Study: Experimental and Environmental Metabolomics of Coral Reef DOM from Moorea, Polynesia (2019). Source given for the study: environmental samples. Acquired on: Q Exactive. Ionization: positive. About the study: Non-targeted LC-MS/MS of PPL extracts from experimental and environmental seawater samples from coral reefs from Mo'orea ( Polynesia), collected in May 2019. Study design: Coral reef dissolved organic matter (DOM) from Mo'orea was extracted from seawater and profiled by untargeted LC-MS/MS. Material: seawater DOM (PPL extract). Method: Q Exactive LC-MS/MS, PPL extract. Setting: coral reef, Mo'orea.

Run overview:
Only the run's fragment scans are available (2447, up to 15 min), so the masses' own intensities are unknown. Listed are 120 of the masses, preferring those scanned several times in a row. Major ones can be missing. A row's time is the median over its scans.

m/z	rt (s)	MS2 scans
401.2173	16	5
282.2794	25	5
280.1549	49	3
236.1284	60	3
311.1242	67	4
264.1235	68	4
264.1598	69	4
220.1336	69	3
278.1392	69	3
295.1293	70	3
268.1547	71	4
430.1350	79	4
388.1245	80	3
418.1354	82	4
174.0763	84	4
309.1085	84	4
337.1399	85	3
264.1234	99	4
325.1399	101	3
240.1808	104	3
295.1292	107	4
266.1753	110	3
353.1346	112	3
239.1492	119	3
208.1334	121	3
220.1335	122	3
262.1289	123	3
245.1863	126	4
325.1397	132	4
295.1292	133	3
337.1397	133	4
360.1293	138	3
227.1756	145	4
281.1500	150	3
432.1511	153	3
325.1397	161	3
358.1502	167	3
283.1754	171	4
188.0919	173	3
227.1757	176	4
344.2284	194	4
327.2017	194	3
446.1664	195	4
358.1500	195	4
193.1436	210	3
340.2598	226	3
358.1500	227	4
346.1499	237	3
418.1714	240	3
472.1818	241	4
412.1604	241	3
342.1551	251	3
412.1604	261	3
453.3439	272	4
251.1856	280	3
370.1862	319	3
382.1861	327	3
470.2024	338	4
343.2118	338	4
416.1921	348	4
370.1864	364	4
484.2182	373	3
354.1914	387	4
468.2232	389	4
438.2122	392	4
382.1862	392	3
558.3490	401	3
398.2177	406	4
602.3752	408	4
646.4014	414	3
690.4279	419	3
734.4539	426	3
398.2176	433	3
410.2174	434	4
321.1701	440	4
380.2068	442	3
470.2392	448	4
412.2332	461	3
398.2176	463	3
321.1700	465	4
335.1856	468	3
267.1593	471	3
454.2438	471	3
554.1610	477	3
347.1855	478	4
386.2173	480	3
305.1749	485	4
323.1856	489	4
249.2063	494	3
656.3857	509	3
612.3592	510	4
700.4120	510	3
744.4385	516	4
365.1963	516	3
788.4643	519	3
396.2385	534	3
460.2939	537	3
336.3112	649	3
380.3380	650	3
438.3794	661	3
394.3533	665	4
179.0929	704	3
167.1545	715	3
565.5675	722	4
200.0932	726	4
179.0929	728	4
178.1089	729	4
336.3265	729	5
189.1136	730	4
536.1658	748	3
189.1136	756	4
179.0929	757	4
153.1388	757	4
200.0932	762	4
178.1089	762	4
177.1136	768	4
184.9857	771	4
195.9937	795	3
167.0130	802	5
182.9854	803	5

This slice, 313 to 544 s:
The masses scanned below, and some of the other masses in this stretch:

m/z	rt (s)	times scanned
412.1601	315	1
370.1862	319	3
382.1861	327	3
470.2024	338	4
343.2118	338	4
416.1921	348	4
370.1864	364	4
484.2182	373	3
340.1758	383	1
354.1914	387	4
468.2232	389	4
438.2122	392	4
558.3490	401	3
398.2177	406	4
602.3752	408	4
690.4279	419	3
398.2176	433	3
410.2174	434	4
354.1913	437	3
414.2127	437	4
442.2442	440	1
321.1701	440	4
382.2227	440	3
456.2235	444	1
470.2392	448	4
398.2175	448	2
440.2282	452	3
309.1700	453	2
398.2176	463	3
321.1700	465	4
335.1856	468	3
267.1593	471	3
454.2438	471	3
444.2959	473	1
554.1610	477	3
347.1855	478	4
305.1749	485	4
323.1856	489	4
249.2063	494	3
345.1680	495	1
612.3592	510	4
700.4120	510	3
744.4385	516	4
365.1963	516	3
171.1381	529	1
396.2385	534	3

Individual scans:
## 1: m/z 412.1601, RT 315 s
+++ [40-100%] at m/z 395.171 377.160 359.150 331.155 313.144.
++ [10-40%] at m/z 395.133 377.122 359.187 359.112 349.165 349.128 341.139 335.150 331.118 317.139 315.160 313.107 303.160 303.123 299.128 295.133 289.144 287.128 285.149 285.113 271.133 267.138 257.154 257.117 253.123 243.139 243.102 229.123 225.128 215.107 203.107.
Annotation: C19H26NO9+; most likely C19H22O9 as [M+NH4]+. No structure assigned.

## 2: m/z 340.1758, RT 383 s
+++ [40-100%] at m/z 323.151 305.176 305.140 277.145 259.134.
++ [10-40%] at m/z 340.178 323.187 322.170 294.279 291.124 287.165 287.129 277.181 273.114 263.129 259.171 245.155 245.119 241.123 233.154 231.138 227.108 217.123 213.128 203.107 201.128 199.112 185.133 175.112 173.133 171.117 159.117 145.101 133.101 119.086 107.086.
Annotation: C17H26NO6+; most likely C17H22O6 as [M+NH4]+. No structure assigned.

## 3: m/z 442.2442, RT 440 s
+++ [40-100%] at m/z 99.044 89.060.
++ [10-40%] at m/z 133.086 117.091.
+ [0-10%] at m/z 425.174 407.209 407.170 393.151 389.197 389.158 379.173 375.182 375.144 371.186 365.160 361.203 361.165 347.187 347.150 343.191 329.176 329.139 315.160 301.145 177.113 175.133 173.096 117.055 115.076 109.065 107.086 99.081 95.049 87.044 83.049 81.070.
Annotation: C22H36NO8+; most likely C22H32O8 as [M+NH4]+. No structure assigned.
Peak formulas, by exact mass:
81.070 = C6H9+
87.044 = C4H7O2+
89.060 = C4H9O2+
95.049 = C6H7O+
99.044 = C5H7O2+
99.081 = C6H11O+
107.086 = C8H11+
115.076 = C6H11O2+
117.055 = C5H9O3+
117.091 = C6H13O2+
133.086 = C6H13O3+
175.133 = C9H19O3+
177.113 = C8H17O4+
315.160 = C19H23O4+
329.176 = C20H25O4+
343.191 = C21H27O4+
347.150 = C19H23O6+
361.165 = C20H25O6+
365.160 = C19H25O7+
389.197 = C22H29O6+ loss of 2 H2O + NH3

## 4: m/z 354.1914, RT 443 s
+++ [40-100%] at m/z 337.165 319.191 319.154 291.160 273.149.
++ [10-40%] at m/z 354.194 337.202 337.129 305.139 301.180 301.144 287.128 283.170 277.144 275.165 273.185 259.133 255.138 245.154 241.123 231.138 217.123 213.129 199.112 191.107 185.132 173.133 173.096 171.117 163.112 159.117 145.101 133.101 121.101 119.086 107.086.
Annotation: C18H28NO6+; most likely C18H24O6 as [M+NH4]+. No structure assigned.
Peak formulas, by exact mass:
107.086 = C8H11+
119.086 = C9H11+
121.101 = C9H13+
133.101 = C10H13+
145.101 = C11H13+
159.117 = C12H15+ loss of C6H13NO6
163.112 = C11H15O+ loss of C7H13NO5
171.117 = C13H15+ loss of C5H13NO6
173.096 = C12H13O+ loss of C6H15NO5
173.133 = C13H17+ loss of C5H11NO6
185.132 = C14H17+ loss of C4H11NO6
191.107 = C12H15O2+ loss of C6H13NO4
213.129 = C15H17O+
217.123 = C14H17O2+ loss of C4H11NO4
231.138 = C15H19O2+ loss of C3H9NO4
241.123 = C16H17O2+
245.154 = C16H21O2+ loss of C2H7NO4
255.138 = C17H19O2+
259.133 = C16H19O3+
273.149 = C17H21O3+
275.165 = C17H23O3+ loss of CH5NO3
277.144 = C16H21O4+ loss of C2H7NO2
287.128 = C17H19O4+
291.160 = C17H23O4+ loss of CH5NO2
301.144 = C18H21O4+ loss of 2 H2O + NH3
305.139 = C17H21O5+
319.154 = C18H23O5+ loss of H2O + NH3
337.165 = C18H25O6+ loss of NH3
354.194 = C18H28NO6+ (precursor)

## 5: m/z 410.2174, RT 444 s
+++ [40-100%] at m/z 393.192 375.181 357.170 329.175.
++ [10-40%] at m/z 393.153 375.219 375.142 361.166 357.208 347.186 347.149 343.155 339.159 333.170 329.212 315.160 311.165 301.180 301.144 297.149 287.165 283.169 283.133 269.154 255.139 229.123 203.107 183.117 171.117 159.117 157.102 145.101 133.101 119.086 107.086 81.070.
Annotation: C21H32NO7+; most likely C21H28O7 as [M+NH4]+. No structure assigned.
Peak formulas, by exact mass:
81.070 = C6H9+
107.086 = C8H11+
119.086 = C9H11+
133.101 = C10H13+
145.101 = C11H13+
157.102 = C12H13+
159.117 = C12H15+
171.117 = C13H15+
183.117 = C14H15+
203.107 = C13H15O2+
229.123 = C15H17O2+ loss of C6H15NO5
269.154 = C18H21O2+
283.133 = C18H19O3+
283.169 = C19H23O2+
287.165 = C18H23O3+ loss of C3H9NO4
297.149 = C19H21O3+
301.144 = C18H21O4+
301.180 = C19H25O3+ loss of C2H7NO4
311.165 = C20H23O3+
315.160 = C19H23O4+
329.175 = C20H25O4+
333.170 = C19H25O5+ loss of C2H7NO2
339.159 = C21H23O4+
343.155 = C20H23O5+
347.149 = C19H23O6+
347.186 = C20H27O5+ loss of CH5NO2
357.170 = C21H25O5+ loss of 2 H2O + NH3
361.166 = C20H25O6+
375.181 = C21H27O6+ loss of H2O + NH3
393.192 = C21H29O7+ loss of NH3

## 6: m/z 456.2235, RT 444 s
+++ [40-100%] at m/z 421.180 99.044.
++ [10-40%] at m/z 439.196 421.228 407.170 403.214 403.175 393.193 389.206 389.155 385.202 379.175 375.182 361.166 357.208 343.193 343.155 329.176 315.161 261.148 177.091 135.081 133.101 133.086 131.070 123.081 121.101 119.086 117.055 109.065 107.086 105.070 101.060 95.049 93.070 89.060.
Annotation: C22H34NO9+; most likely C22H30O9 as [M+NH4]+. No structure assigned.
Peak formulas, by exact mass:
89.060 = C4H9O2+
93.070 = C7H9+
95.049 = C6H7O+
99.044 = C5H7O2+
101.060 = C5H9O2+
105.070 = C8H9+
107.086 = C8H11+
109.065 = C7H9O+
117.055 = C5H9O3+
119.086 = C9H11+
121.101 = C9H13+
123.081 = C8H11O+
131.070 = C6H11O3+
133.086 = C6H13O3+
133.101 = C10H13+
135.081 = C9H11O+
177.091 = C11H13O2+
261.148 = C16H21O3+ loss of C6H13NO6
315.161 = C19H23O4+
329.176 = C20H25O4+
343.155 = C20H23O5+
361.166 = C20H25O6+
375.182 = C21H27O6+
379.175 = C20H27O7+ loss of C2H7NO2
389.206 = C18H31NO8+•
393.193 = C21H29O7+ loss of CH5NO2
403.175 = C22H27O7+ loss of 2 H2O + NH3
407.170 = C21H27O8+
439.196 = C22H31O9+ loss of NH3

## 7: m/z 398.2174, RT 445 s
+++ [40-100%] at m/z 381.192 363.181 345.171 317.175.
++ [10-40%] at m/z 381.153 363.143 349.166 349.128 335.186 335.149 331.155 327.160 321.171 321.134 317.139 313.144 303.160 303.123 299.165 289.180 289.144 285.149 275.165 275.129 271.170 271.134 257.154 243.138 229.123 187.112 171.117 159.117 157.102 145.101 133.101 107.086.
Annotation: C20H32NO7+; most likely C20H28O7 as [M+NH4]+. No structure assigned.
Peak formulas, by exact mass:
107.086 = C8H11+
133.101 = C10H13+
145.101 = C11H13+
157.102 = C12H13+
159.117 = C12H15+
171.117 = C13H15+
187.112 = C13H15O+
257.154 = C17H21O2+
271.134 = C17H19O3+
271.170 = C18H23O2+
275.165 = C17H23O3+ loss of C3H9NO4
285.149 = C18H21O3+
289.144 = C17H21O4+
289.180 = C18H25O3+ loss of C2H7NO4
299.165 = C19H23O3+
303.123 = C17H19O5+
303.160 = C18H23O4+
313.144 = C19H21O4+
317.139 = C18H21O5+
317.175 = C19H25O4+
321.134 = C17H21O6+
321.171 = C18H25O5+ loss of C2H7NO2
327.160 = C20H23O4+
331.155 = C19H23O5+
335.149 = C18H23O6+
335.186 = C19H27O5+ loss of CH5NO2
345.171 = C20H25O5+ loss of 2 H2O + NH3
349.166 = C19H25O6+
363.181 = C20H27O6+ loss of H2O + NH3
381.192 = C20H29O7+ loss of NH3

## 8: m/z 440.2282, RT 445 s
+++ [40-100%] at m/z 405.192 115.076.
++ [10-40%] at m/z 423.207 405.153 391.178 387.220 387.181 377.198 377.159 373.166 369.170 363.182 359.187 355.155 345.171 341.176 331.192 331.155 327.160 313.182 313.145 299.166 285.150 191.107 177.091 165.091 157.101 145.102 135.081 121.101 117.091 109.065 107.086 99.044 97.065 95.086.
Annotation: C22H34NO8+; most likely C22H30O8 as [M+NH4]+. No structure assigned.
Peak formulas, by exact mass:
95.086 = C7H11+
97.065 = C6H9O+
99.044 = C5H7O2+
107.086 = C8H11+
109.065 = C7H9O+
115.076 = C6H11O2+
117.091 = C6H13O2+
121.101 = C9H13+
135.081 = C9H11O+
145.102 = C11H13+
157.101 = C12H13+
165.091 = C10H13O2+
177.091 = C11H13O2+
191.107 = C12H15O2+
313.145 = C19H21O4+
327.160 = C20H23O4+
331.155 = C19H23O5+
355.155 = C21H23O5+
369.170 = C22H25O5+
373.166 = C21H25O6+
377.159 = C20H25O7+
387.181 = C22H27O6+ loss of 2 H2O + NH3
405.192 = C22H29O7+ loss of H2O + NH3

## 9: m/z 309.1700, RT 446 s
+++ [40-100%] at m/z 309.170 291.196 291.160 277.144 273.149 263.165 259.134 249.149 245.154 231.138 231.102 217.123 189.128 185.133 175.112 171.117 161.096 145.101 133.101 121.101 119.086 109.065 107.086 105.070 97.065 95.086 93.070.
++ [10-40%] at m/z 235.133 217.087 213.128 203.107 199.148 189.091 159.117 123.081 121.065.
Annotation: Composition C17H25O5+; not identified further.
Peak formulas, by exact mass:
93.070 = C7H9+
95.086 = C7H11+
97.065 = C6H9O+
105.070 = C8H9+
107.086 = C8H11+
109.065 = C7H9O+
119.086 = C9H11+ loss of C8H14O5
121.065 = C8H9O+ loss of C9H16O4
121.101 = C9H13+ loss of C8H12O5
123.081 = C8H11O+ loss of C9H14O4
133.101 = C10H13+ loss of C7H12O5
145.101 = C11H13+ loss of C6H12O5
159.117 = C12H15+ loss of C5H10O5
161.096 = C11H13O+ loss of C6H12O4
171.117 = C13H15+ loss of C4H10O5
175.112 = C12H15O+ loss of C5H10O4
185.133 = C14H17+ loss of C3H8O5
189.091 = C12H13O2+ loss of C5H12O3
189.128 = C13H17O+ loss of C4H8O4
199.148 = C15H19+ loss of C2H6O5
203.107 = C13H15O2+ loss of C4H10O3
213.128 = C15H17O+
217.123 = C14H17O2+ loss of C3H8O3
231.102 = C14H15O3+
231.138 = C15H19O2+ loss of C2H6O3
235.133 = C14H19O3+ loss of C3H6O2
245.154 = C16H21O2+ loss of CH2O2 + H2O
249.149 = C15H21O3+ loss of C2H4O2
259.134 = C16H19O3+
263.165 = C16H23O3+ loss of CH2O2
273.149 = C17H21O3+ loss of 2 H2O
277.144 = C16H21O4+ loss of CH4O
291.160 = C17H23O4+ loss of H2O
309.170 = C17H25O5+ (precursor)

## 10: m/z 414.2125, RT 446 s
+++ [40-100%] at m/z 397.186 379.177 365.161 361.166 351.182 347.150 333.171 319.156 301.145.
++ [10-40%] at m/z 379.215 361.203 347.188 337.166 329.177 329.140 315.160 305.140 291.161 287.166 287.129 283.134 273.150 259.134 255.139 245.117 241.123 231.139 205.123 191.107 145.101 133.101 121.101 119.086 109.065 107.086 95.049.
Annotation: C20H32NO8+; most likely C20H28O8 as [M+NH4]+. No structure assigned.
Peak formulas, by exact mass:
95.049 = C6H7O+
107.086 = C8H11+
109.065 = C7H9O+
119.086 = C9H11+
121.101 = C9H13+
133.101 = C10H13+
145.101 = C11H13+
191.107 = C12H15O2+
205.123 = C13H17O2+
231.139 = C15H19O2+ loss of C5H13NO6
255.139 = C17H19O2+
315.160 = C19H23O4+
337.166 = C18H25O6+ loss of C2H7NO2
347.150 = C19H23O6+
361.166 = C20H25O6+ loss of 2 H2O + NH3
365.161 = C19H25O7+
379.177 = C20H27O7+ loss of H2O + NH3
397.186 = C20H29O8+ loss of NH3

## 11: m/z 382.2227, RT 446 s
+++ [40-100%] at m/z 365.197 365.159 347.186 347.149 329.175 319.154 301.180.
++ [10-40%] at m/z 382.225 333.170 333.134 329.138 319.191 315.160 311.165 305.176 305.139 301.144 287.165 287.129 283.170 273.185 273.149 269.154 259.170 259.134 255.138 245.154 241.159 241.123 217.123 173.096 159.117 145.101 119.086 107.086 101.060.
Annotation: C20H32NO6+; most likely C20H28O6 as [M+NH4]+. No structure assigned.
Peak formulas, by exact mass:
101.060 = C5H9O2+
107.086 = C8H11+
119.086 = C9H11+
145.101 = C11H13+
159.117 = C12H15+
173.096 = C12H13O+
217.123 = C14H17O2+ loss of C6H15NO4
241.159 = C17H21O+
245.154 = C16H21O2+ loss of C4H11NO4
255.138 = C17H19O2+
259.170 = C17H23O2+ loss of C3H9NO4
269.154 = C18H21O2+
273.149 = C17H21O3+
273.185 = C18H25O2+ loss of C2H7NO4
283.170 = C19H23O2+
287.129 = C17H19O4+
287.165 = C18H23O3+
301.144 = C18H21O4+
301.180 = C19H25O3+
305.139 = C17H21O5+
305.176 = C18H25O4+ loss of C2H7NO2
311.165 = C20H23O3+
315.160 = C19H23O4+
319.154 = C18H23O5+
319.191 = C19H27O4+ loss of CH5NO2
329.175 = C20H25O4+ loss of 2 H2O + NH3
333.170 = C19H25O5+
347.186 = C20H27O5+ loss of H2O + NH3
365.197 = C20H29O6+ loss of NH3
382.225 = C20H32NO6+ (precursor)

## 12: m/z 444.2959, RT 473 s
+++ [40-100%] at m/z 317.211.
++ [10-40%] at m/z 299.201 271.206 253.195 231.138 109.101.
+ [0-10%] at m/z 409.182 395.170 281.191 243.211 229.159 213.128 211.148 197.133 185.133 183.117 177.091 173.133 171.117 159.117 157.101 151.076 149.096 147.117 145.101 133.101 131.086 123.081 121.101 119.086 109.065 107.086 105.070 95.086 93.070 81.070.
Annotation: C23H42NO7+; most likely C23H38O7 as [M+NH4]+. No structure assigned.
Peak formulas, by exact mass:
81.070 = C6H9+
93.070 = C7H9+
95.086 = C7H11+
105.070 = C8H9+
107.086 = C8H11+
109.065 = C7H9O+
109.101 = C8H13+
119.086 = C9H11+
121.101 = C9H13+
123.081 = C8H11O+
131.086 = C10H11+
133.101 = C10H13+
145.101 = C11H13+
147.117 = C11H15+
149.096 = C10H13O+
151.076 = C9H11O2+
157.101 = C12H13+
159.117 = C12H15+
171.117 = C13H15+
173.133 = C13H17+
177.091 = C11H13O2+
183.117 = C14H15+
185.133 = C14H17+
197.133 = C15H17+
211.148 = C16H19+
213.128 = C15H17O+
229.159 = C16H21O+
231.138 = C15H19O2+
243.211 = C18H27+
281.191 = C20H25O+
299.201 = C20H27O2+
317.211 = C20H29O3+

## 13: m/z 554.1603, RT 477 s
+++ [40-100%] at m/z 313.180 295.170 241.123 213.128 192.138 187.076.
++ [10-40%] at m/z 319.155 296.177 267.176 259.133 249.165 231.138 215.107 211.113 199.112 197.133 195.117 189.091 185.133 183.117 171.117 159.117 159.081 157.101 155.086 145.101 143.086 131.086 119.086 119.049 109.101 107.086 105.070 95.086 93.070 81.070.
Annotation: Small ions: 171.117 C13H15+, 159.117 C12H15+, 157.101 C12H13+, 155.086 C12H11+, 145.101 C11H13+, 143.086 C11H11+, 131.086 C10H11+, 119.086 C9H11+, 109.101 C8H13+, 107.086 C8H11+, 105.070 C8H9+, 95.086 C7H11+, 93.070 C7H9+, 81.070 C6H9+.

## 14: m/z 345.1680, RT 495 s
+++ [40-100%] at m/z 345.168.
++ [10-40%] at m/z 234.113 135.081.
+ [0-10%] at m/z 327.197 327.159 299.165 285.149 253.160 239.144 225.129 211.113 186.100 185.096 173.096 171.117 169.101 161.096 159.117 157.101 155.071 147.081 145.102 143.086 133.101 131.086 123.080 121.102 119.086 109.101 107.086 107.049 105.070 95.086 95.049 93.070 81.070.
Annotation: Small ions: 157.101 C12H13+, 145.102 C11H13+, 143.086 C11H11+, 135.081 C9H11O+, 123.080 C8H11O+, 121.102 C9H13+, 119.086 C9H11+, 109.101 C8H13+, 107.086 C8H11+, 107.049 C7H7O+, 95.086 C7H11+, 81.070 C6H9+.

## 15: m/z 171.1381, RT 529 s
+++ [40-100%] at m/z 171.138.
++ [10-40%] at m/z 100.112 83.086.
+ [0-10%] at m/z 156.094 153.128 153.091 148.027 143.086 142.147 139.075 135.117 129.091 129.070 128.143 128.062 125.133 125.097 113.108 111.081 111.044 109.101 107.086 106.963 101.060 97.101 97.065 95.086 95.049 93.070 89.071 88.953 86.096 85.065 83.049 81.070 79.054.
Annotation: C10H19O2+; most likely C10H18O2 as [M+H]+. No structure assigned.

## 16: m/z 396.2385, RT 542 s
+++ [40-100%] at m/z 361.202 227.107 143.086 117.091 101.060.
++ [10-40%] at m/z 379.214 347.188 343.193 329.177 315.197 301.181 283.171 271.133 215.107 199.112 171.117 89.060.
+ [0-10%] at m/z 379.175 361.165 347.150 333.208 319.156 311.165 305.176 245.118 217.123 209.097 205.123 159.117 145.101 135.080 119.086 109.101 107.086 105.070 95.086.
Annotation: C21H34NO6+; most likely C21H30O6 as [M+NH4]+. No structure assigned.
Peak formulas, by exact mass:
95.086 = C7H11+
101.060 = C5H9O2+
105.070 = C8H9+
107.086 = C8H11+
109.101 = C8H13+
117.091 = C6H13O2+
119.086 = C9H11+
135.080 = C9H11O+
143.086 = C11H11+
145.101 = C11H13+
159.117 = C12H15+
171.117 = C13H15+
199.112 = C14H15O+
205.123 = C13H17O2+ loss of C8H17NO4
209.097 = C15H13O+
215.107 = C14H15O2+
217.123 = C14H17O2+ loss of C7H17NO4
305.176 = C18H25O4+ loss of C3H9NO2
311.165 = C20H23O3+
361.202 = C21H29O5+ loss of H2O + NH3

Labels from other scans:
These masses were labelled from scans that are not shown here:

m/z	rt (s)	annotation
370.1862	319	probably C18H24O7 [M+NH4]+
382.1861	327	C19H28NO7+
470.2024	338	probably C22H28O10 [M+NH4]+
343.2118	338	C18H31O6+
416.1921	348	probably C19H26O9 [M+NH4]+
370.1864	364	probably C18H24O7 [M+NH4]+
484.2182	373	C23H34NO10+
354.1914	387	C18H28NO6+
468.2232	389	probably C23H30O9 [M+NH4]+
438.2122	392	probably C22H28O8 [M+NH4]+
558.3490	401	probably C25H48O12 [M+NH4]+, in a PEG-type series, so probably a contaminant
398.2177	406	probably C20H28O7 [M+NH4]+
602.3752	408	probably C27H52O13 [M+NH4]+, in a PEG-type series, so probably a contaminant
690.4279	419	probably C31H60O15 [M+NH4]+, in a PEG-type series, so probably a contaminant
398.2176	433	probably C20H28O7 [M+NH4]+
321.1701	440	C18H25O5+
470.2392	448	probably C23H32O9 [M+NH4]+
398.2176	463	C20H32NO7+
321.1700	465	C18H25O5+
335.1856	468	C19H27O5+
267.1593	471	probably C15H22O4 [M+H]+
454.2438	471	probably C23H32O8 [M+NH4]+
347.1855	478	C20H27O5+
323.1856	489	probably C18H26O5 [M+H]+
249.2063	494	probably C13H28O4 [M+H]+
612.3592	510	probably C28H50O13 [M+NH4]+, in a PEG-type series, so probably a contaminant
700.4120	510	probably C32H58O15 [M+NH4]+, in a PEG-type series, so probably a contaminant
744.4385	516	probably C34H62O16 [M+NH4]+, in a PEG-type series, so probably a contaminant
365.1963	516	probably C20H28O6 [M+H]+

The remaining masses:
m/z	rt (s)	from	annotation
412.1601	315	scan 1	probably C19H22O9 [M+NH4]+
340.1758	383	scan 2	probably C17H22O6 [M+NH4]+
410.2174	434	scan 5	probably C21H28O7 [M+NH4]+
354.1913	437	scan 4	probably C18H24O6 [M+NH4]+
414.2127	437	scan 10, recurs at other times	probably C20H28O8 [M+NH4]+ (perhaps background, or a peak's tail)
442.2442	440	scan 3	probably C22H32O8 [M+NH4]+
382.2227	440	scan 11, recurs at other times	probably C20H28O6 [M+NH4]+ (perhaps background, or a peak's tail)
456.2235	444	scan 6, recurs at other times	probably C22H30O9 [M+NH4]+ (perhaps background, or a peak's tail)
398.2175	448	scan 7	probably C20H28O7 [M+NH4]+
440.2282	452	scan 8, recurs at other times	probably C22H30O8 [M+NH4]+ (perhaps background, or a peak's tail)
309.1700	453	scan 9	C17H25O5+
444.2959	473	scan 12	probably C23H38O7 [M+NH4]+
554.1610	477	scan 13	unknown
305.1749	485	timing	probably [M+H-H2O]+ of the molecule that gives 323.1856 (C18H26O5)
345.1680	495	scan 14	unknown
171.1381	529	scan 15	probably C10H18O2 [M+H]+
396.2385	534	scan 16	probably C21H30O6 [M+NH4]+

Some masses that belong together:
- At 489 s, 2 masses probably come from one molecule, C18H26O5: 323.1856 [M+H]+ and 305.1749 [M+H-H2O]+.